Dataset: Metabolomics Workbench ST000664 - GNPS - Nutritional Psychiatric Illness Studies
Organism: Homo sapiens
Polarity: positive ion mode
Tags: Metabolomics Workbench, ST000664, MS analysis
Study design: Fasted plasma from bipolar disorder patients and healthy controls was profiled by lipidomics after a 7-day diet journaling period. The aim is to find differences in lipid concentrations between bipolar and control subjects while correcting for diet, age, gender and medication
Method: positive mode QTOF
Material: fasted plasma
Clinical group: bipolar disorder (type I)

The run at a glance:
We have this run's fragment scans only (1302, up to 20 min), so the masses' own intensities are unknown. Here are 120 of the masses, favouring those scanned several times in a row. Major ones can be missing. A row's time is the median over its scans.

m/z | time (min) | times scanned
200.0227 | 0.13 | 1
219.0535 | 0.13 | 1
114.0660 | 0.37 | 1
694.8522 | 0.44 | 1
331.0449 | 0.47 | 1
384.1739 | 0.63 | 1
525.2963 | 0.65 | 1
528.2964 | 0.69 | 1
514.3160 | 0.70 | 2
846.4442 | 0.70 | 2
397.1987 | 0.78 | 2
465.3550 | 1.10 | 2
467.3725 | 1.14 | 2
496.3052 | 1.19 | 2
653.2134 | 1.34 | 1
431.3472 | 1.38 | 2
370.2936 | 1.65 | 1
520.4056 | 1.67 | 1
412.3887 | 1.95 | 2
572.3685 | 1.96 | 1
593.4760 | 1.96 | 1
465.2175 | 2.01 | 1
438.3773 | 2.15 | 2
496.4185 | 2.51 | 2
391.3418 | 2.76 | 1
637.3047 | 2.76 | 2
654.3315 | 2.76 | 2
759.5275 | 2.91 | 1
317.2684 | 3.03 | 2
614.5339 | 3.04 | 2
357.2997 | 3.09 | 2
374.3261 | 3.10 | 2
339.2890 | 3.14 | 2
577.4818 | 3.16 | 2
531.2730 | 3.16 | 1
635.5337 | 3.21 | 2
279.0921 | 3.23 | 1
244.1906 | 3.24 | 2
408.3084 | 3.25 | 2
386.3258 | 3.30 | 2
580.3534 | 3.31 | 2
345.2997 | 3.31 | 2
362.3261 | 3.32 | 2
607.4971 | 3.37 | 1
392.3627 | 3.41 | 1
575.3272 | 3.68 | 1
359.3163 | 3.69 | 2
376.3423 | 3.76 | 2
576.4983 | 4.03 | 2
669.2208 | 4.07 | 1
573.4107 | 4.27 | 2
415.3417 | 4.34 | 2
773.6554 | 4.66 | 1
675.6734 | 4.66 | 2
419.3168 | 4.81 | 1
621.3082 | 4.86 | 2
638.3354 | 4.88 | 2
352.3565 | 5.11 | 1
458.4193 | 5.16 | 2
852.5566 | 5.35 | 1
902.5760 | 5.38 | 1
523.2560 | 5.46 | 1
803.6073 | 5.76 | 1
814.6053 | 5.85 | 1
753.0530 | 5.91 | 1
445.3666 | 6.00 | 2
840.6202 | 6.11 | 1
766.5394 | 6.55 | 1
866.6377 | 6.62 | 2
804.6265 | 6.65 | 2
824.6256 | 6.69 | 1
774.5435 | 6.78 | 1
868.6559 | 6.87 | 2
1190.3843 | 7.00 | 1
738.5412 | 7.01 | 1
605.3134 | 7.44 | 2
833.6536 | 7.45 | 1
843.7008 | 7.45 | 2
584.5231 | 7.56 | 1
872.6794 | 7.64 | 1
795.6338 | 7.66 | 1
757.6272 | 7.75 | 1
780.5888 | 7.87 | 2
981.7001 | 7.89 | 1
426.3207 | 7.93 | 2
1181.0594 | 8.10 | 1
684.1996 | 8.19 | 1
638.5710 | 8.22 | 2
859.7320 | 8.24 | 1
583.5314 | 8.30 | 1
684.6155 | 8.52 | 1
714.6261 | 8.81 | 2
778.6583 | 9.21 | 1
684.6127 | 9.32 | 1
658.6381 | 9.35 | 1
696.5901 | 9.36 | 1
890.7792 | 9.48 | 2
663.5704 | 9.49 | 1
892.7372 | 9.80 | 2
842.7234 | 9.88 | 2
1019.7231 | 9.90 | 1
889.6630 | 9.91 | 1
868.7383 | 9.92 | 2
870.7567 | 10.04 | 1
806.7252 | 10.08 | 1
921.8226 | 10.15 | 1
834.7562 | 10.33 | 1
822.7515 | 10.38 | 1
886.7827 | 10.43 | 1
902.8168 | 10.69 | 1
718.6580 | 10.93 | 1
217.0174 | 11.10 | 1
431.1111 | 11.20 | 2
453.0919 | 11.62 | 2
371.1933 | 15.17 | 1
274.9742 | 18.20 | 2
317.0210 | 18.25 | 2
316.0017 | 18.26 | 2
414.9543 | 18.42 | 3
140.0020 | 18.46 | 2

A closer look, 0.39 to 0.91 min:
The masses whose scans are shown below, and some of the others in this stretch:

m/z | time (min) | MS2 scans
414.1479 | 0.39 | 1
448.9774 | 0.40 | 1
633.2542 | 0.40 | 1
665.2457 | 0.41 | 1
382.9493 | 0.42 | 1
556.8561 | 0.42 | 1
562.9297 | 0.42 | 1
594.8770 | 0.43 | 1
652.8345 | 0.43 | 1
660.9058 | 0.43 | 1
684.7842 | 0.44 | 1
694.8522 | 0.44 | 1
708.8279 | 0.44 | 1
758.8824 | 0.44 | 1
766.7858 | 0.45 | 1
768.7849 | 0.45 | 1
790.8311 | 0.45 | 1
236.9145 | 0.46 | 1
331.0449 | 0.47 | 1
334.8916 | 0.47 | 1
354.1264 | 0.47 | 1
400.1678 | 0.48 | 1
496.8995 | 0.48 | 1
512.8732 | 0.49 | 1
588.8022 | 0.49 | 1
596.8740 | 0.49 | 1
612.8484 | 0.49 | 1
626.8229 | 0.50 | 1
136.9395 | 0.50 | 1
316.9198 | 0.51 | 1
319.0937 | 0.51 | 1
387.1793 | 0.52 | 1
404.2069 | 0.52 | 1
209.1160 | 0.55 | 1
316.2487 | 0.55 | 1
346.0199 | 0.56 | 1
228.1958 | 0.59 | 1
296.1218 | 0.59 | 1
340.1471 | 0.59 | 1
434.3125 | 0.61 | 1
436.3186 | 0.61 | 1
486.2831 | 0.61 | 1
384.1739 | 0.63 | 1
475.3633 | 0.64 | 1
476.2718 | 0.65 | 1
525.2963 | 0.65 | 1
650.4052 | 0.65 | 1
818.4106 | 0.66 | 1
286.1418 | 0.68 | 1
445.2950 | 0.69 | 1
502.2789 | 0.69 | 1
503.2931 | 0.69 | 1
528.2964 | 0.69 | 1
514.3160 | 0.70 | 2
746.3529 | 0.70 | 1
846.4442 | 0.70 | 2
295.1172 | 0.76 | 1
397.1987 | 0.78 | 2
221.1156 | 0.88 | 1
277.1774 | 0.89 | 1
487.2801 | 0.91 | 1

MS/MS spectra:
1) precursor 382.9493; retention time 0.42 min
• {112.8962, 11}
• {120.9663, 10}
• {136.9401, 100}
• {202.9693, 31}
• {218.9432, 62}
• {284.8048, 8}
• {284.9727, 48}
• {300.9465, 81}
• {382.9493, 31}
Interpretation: Reads as inorganic or metal-containing ion.

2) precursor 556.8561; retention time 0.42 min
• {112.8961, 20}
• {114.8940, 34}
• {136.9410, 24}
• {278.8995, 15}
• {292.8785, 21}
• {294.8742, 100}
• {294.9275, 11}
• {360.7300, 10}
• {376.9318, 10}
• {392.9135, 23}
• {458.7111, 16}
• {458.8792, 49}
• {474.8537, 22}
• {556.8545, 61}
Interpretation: Reads as inorganic or metal-containing ion.

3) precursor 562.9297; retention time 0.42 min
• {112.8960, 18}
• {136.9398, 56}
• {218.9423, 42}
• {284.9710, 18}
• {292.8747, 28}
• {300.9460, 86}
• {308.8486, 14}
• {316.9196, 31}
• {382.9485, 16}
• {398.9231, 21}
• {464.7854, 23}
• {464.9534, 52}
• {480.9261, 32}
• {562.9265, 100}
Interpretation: Reads as inorganic or metal-containing ion.

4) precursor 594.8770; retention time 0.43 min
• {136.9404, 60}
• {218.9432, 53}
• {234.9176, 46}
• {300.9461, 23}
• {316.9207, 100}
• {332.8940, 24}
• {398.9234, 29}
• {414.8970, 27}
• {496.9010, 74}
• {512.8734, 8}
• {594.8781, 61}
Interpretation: Reads as inorganic or metal-containing ion.

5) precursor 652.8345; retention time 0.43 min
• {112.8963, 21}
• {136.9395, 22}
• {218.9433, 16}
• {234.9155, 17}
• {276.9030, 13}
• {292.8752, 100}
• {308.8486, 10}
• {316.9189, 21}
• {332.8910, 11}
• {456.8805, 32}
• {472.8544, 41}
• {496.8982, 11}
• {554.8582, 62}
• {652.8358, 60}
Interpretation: Reads as inorganic or metal-containing ion.

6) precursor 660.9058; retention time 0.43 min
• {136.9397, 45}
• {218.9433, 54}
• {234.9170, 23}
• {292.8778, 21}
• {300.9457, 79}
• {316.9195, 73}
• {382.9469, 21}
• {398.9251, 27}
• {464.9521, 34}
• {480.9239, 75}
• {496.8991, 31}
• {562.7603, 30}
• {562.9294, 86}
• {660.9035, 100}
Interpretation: Reads as inorganic or metal-containing ion.

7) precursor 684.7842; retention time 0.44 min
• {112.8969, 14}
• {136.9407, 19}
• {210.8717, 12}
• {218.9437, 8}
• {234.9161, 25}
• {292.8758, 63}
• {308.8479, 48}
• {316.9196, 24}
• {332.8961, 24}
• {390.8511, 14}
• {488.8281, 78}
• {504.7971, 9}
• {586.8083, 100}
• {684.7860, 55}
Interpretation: Reads as inorganic or metal-containing ion.

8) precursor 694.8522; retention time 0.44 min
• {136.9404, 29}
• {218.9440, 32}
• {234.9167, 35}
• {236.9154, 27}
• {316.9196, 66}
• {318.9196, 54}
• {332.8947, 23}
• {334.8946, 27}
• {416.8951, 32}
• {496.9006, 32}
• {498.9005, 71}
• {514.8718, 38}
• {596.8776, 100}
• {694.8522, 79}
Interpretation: Reads as inorganic or metal-containing ion.

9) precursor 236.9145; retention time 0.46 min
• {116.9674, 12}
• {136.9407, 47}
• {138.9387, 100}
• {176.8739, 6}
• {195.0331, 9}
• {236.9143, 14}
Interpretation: Reads as inorganic or metal-containing ion. This scan alone may not settle the call.

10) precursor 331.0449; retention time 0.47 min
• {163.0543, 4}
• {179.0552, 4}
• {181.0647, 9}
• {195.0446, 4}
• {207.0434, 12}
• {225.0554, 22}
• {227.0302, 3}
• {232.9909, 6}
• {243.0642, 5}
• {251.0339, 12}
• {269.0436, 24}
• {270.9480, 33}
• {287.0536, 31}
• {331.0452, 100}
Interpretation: Ion formula probably C16H11O8+. This scan alone may not settle the call.
Assigned peaks:
  331.0452 C16H11O8+ (precursor)
  287.0536 C15H11O6+ (loss of CO2)
  269.0436 C15H9O5+ (loss of CH2O3)
  243.0642 C14H11O4+ (loss of C2O4)
  225.0554 C14H9O3+ (loss of C2H2O5)
  195.0446 C13H7O2+ (loss of C3H4O6)
  181.0647 C13H9O+ (loss of C3H2O7)
  163.0543 C13H7+ (loss of C3H4O8)
Structure candidates for C16H10O8 [M+H]+, most likely first:
  2-(2,6-dicarboxyphenyl)benzene-1,3-dicarboxylic acid, O=C(O)c1cccc(C(=O)O)c1-c1c(C(=O)O)cccc1C(=O)O (0.11)
  not listed (0.89)

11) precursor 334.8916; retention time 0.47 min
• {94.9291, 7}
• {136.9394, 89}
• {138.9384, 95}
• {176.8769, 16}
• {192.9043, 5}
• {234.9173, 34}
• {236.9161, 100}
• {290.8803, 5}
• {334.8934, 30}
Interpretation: Reads as inorganic or metal-containing ion.

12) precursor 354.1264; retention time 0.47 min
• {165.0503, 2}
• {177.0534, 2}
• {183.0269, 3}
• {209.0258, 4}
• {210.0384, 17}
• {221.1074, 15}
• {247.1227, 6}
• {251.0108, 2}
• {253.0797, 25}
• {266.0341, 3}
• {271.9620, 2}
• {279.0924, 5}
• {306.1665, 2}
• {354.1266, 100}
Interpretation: Likely formula C19H19N3O2S ([M+H]+, ion C19H20N3O2S+).
Assigned peaks:
  354.1266 C19H20N3O2S+ (precursor)
  253.0797 C15H13N2S+ (loss of C4H7NO2)
  247.1227 C17H15N2+ (loss of C2H5NO2S)
  221.1074 C15H13N2+ (loss of C4H7NO2S)
  210.0384 C13H8NS+ (loss of C6H12N2O2)
  183.0269 C12H7S+ (loss of C7H13N3O2)
Structure candidates for C19H19N3O2S [M+H]+, most likely first:
  O=C(O)CN1CCN(C2=Nc3ccccc3Sc3ccccc32)CC1 (in silico) (0.15)
  CC(=O)ON1CCN(C2=Nc3ccccc3Sc3ccccc32)CC1 (in silico) (0.05)
  not listed (0.80)

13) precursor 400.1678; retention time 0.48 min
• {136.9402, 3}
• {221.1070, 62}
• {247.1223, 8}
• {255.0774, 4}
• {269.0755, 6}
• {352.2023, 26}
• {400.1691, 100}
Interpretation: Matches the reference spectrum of Quetiapine Sulfoxide. Formula C21H25N3O3S, ion [M+H]+, structure C(CO)OCCN1CCN(C2=Nc3ccccc3[S+]([O-])c3ccccc32)CC1.
Assigned peaks:
  400.1691 C21H26N3O3S+ (precursor)
  352.2023 C21H26N3O2+ (loss of OS)
  269.0755 C15H13N2OS+ (loss of C6H13NO2)
  247.1223 C17H15N2+ (loss of C4H11NO3S)
  221.1070 C15H13N2+ (loss of C6H13NO3S)

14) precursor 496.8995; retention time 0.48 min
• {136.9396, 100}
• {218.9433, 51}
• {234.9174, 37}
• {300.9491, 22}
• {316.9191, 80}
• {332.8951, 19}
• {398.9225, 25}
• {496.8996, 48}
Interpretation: Reads as inorganic or metal-containing ion.

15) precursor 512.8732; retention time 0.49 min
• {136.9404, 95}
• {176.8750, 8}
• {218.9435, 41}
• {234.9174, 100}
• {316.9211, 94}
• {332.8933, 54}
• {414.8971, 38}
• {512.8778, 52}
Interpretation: Reads as inorganic or metal-containing ion.

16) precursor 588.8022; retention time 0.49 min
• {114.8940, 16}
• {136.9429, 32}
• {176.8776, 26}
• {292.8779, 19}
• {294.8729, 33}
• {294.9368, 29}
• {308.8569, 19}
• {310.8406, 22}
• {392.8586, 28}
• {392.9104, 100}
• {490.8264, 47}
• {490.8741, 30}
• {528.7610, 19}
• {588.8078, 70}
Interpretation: Reads as inorganic or metal-containing ion. This scan alone may not settle the call.

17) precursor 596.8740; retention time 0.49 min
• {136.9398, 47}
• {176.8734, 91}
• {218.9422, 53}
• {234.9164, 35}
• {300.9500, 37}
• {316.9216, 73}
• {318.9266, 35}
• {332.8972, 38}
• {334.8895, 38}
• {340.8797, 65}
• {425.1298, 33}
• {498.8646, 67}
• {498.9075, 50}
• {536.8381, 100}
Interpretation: Reads as inorganic or metal-containing ion. This scan alone may not settle the call.

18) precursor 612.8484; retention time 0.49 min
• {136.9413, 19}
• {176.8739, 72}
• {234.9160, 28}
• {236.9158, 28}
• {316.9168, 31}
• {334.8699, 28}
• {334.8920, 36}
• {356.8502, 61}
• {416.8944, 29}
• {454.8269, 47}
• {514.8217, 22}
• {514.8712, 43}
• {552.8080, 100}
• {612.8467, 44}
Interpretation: Reads as inorganic or metal-containing ion. This scan alone may not settle the call.

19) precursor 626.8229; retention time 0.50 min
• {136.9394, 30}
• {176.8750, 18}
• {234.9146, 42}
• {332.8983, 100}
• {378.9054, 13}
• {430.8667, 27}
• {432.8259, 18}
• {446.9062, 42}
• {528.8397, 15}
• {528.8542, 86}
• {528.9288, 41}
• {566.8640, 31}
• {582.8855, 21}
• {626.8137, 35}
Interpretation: Reads as inorganic or metal-containing ion. This scan alone may not settle the call.

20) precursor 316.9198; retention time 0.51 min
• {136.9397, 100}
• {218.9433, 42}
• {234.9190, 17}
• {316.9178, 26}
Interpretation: Reads as salt cluster ion (C4H9O8PNaK2+).

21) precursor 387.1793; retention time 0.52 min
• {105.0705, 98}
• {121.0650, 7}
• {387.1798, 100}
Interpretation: The ion is C22H27O6+.
Assigned peaks:
  387.1798 C22H27O6+ (precursor)
  121.0650 C8H9O+
  105.0705 C8H9+

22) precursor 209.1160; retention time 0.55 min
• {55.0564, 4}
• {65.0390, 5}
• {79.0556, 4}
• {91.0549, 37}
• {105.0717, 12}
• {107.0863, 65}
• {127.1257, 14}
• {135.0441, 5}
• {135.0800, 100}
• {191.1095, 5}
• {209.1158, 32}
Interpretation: The ion is C12H17O3+.
Assigned peaks:
  209.1158 C12H17O3+ (precursor)
  135.0800 C9H11O+ (loss of C3H6O2)
  135.0441 C8H7O2+ (loss of C4H10O)
  107.0863 C8H11+ (loss of C4H6O3)
  91.0549 C7H7+ (loss of C5H10O3)
  79.0556 C6H7+ (loss of C6H10O3)
  65.0390 C5H5+ (loss of C7H12O3)

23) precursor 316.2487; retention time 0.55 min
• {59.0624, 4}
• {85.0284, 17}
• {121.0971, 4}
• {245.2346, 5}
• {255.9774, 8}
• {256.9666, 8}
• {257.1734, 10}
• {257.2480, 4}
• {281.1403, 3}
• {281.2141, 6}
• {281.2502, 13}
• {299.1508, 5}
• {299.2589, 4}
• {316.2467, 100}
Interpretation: Ion formula probably C17H34NO4+.

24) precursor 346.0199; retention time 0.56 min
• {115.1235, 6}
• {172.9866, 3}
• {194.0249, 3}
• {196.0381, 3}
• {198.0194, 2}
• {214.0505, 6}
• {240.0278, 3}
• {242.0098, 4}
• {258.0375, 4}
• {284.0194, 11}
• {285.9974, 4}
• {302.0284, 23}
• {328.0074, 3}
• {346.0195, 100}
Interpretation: Reads as metal adduct ion.

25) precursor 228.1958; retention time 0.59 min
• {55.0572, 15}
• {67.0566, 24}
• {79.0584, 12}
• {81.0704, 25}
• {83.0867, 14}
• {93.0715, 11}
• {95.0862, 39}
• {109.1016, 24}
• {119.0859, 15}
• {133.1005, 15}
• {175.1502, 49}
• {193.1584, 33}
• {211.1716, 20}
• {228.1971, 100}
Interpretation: The ion is C13H26NO2+.

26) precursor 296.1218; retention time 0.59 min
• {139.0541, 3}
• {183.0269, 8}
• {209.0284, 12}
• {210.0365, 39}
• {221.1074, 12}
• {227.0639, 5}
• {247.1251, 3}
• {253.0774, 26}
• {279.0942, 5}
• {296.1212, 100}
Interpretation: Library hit: c1ccc2c(c1)N=C(N1CCNCC1)c1ccccc1S2; C17H17N3S; [M+H]+.
Assigned peaks:
  296.1212 C17H18N3S+ (precursor)
  279.0942 C17H15N2S+ (loss of NH3)
  247.1251 C17H15N2+ (loss of H3NS)
  227.0639 C13H11N2S+ (loss of C4H7N)
  221.1074 C15H13N2+ (loss of C2H5NS)
  210.0365 C13H8NS+ (*C1=Nc2ccccc2Sc2ccccc21)
  183.0269 C12H7S+ (loss of C5H11N3)

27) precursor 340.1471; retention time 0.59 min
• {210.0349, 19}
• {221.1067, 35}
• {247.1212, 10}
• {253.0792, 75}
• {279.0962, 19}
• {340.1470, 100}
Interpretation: [M+H]+ of C19H21N3OS; best candidate, uncertain: Quetiapine Hydroxy Impurity, OCCN1CCN(C2=Nc3ccccc3Sc3ccccc32)CC1. Likely class: Benzothiazepines.
Assigned peaks:
  340.1470 C19H22N3OS+ (precursor)
  279.0962 C17H15N2S+ (loss of C2H7NO)
  253.0792 C15H13N2S+ (loss of C4H9NO)
  221.1067 C15H13N2+ (loss of C4H9NOS)
Structure candidates for C19H21N3OS [M+H]+, most likely first:
  Quetiapine Hydroxy Impurity, OCCN1CCN(C2=Nc3ccccc3Sc3ccccc32)CC1 (0.69)
  [CH2-][S+]1C2=C(C=C=C2)C(N2CCN(CCO)CC2)=Nc2ccccc21 (in silico) (0.03)
  not listed (0.28)

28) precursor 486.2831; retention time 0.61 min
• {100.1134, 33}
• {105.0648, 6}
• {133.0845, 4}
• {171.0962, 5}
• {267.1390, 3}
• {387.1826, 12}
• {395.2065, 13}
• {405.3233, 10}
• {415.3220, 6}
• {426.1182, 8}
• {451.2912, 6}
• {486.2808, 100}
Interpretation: Small ions: 105.0648 C3H9N2O2+, 100.1134 C6H14N+.

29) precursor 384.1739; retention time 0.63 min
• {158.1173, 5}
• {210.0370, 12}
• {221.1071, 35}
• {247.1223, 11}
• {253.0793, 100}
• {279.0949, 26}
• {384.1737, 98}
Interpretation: [M+H]+, C21H25N3O2S, OCCOCCN1CCN(C2=Nc3ccccc3Sc3ccccc32)CC1, Quetiapine [level 2]. Compound class: Benzothiazepines.
Assigned peaks:
  384.1737 C21H26N3O2S+ (precursor)
  279.0949 C17H15N2S+ (loss of C4H11NO2)
  253.0793 C15H13N2S+ (loss of C6H13NO2)
  247.1223 C17H15N2+ (loss of C4H11NO2S)
  221.1071 C15H13N2+ (loss of C6H13NO2S)
  210.0370 C13H8NS+ (*C1=Nc2ccccc2Sc2ccccc21)
  158.1173 C8H16NO2+

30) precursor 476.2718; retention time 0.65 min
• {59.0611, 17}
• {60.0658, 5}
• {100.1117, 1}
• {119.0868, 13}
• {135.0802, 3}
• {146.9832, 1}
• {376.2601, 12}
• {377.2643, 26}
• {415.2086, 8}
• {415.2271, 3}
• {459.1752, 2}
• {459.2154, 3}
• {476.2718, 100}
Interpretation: Small ions: 119.0868 C9H11+, 59.0611 C2H7N2+.

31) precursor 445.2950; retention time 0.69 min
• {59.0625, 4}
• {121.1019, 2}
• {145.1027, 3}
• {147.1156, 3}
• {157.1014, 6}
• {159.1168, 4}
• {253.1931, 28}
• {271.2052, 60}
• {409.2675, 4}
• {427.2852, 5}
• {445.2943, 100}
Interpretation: Likely formula C27H40O5 ([M+H]+, ion C27H41O5+). Likely class: Steroids and steroid derivatives.
Assigned peaks:
  445.2943 C27H41O5+ (precursor)
  427.2852 C27H39O4+ (loss of H2O)
  271.2052 C19H27O+ (loss of C8H14O4)
  159.1168 C12H15+
  157.1014 C12H13+
  121.1019 C9H13+

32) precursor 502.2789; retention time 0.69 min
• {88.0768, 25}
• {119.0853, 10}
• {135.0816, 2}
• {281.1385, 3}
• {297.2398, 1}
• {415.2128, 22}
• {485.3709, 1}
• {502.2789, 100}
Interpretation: Small ions: 135.0816 C9H11O+, 88.0768 C4H10NO+. Ranked ion formulas (unconfirmed): C28H40NO7+ 0.36.

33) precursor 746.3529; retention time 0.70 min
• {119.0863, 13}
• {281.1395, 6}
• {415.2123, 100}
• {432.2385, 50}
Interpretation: Small ions: 119.0863 C9H11+. Ranked ion formulas (unconfirmed): C42H52NO11+ 0.14.

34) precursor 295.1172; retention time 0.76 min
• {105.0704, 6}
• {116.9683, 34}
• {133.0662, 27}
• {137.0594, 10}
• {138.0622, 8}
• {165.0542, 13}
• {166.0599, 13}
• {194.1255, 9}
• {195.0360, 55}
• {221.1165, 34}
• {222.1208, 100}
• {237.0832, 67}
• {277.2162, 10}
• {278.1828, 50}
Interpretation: Neutral losses: C2H2O3 to 221.1165, C6H10O5 to 133.0662. Small ions: 105.0704 C8H9+.

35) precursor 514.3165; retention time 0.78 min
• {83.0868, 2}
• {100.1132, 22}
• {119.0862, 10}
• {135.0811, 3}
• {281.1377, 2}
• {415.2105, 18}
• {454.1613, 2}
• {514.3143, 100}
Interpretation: Small ions: 119.0862 C9H11+, 100.1132 C6H14N+, 83.0868 C6H11+. Ranked ion formulas (unconfirmed): C30H44NO6+ 0.48.

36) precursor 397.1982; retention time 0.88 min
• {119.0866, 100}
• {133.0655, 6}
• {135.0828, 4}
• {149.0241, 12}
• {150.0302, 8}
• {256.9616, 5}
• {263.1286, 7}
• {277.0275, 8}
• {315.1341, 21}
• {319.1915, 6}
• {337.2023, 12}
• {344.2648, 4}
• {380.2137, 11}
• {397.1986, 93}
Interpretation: Ion formula probably C24H29O5+.
Assigned peaks:
  397.1986 C24H29O5+ (precursor)
  263.1286 C15H19O4+ (loss of C9H10O)
  149.0241 C8H5O3+
  133.0655 C9H9O+
  119.0866 C9H11+
Structure candidates for C24H30O6 [M+H-H2O]+, most likely first:
  Dimethyldibenzylidene sorbitol, Cc1ccc(C2OC3COC(c4ccc(C)c(C)c4)OC3C(C(O)CO)O2)cc1C (0.18)
  Cc1cc(C)cc(C2OC3COC(c4cc(C)cc(C)c4)OC3C(C(O)CO)O2)c1 (0.03)
  not listed (0.79)

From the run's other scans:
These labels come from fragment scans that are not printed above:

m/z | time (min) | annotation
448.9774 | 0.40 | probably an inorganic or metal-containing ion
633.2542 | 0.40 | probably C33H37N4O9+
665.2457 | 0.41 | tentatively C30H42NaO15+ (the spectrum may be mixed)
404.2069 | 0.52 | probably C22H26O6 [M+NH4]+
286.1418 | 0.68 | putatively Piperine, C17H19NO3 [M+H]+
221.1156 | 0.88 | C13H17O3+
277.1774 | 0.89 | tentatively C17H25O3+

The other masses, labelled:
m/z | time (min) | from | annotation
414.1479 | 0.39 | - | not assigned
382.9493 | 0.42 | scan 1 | probably an inorganic or metal-containing ion
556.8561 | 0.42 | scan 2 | probably an inorganic or metal-containing ion
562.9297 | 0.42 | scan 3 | probably an inorganic or metal-containing ion
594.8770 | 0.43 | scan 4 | probably an inorganic or metal-containing ion
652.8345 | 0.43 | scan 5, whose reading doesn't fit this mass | not assigned
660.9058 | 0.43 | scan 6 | probably an inorganic or metal-containing ion
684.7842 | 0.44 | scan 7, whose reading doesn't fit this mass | not assigned
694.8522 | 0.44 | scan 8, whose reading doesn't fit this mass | not assigned
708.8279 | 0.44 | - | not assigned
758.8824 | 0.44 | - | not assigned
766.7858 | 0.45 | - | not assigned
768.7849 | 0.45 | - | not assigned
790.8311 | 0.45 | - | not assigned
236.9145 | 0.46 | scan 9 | probably an inorganic or metal-containing ion
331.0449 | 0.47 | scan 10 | tentatively C16H11O8+
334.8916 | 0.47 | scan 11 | probably an inorganic or metal-containing ion
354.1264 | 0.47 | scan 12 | probably C19H19N3O2S [M+H]+
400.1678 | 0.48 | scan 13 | putatively Quetiapine Sulfoxide, C21H25N3O3S [M+H]+
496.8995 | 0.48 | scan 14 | probably an inorganic or metal-containing ion
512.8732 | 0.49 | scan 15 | probably an inorganic or metal-containing ion
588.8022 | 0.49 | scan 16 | probably an inorganic or metal-containing ion
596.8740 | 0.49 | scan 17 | probably an inorganic or metal-containing ion
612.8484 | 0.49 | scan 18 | probably an inorganic or metal-containing ion
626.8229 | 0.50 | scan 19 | probably an inorganic or metal-containing ion
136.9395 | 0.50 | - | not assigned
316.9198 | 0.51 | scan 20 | probably a salt cluster ion
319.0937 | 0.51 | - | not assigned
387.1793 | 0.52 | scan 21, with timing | probably [M+H]+ of the molecule that gives 404.2069 (C22H26O6)
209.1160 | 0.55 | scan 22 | C12H17O3+
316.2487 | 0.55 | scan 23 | tentatively C17H34NO4+
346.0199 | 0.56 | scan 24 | probably a metal adduct ion
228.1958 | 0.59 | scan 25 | probably C13H26NO2+
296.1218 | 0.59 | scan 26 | putatively c1ccc2c(c1)N=C(N1CCNCC1)c1ccccc1S2, C17H17N3S [M+H]+
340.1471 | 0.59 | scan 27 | tentatively Quetiapine Hydroxy Impurity, C19H21N3OS [M+H]+
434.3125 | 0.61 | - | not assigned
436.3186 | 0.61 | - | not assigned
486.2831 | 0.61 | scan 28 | not assigned
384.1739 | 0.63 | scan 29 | putatively Quetiapine, C21H25N3O2S [M+H]+
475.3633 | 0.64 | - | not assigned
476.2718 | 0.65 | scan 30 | not assigned
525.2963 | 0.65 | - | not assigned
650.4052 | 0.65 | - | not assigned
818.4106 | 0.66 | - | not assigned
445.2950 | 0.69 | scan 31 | probably C27H40O5 [M+H]+
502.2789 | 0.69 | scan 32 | not assigned
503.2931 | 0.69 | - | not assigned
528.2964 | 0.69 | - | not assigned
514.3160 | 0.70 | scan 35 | not assigned
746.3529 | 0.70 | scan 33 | not assigned
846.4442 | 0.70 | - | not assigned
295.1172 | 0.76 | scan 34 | not assigned
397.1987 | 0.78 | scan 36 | tentatively C24H29O5+
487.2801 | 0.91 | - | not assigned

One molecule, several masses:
- At 0.52 min, 2 masses probably come from one molecule, C22H26O6: 404.2069 [M+NH4]+ and 387.1793 [M+H]+.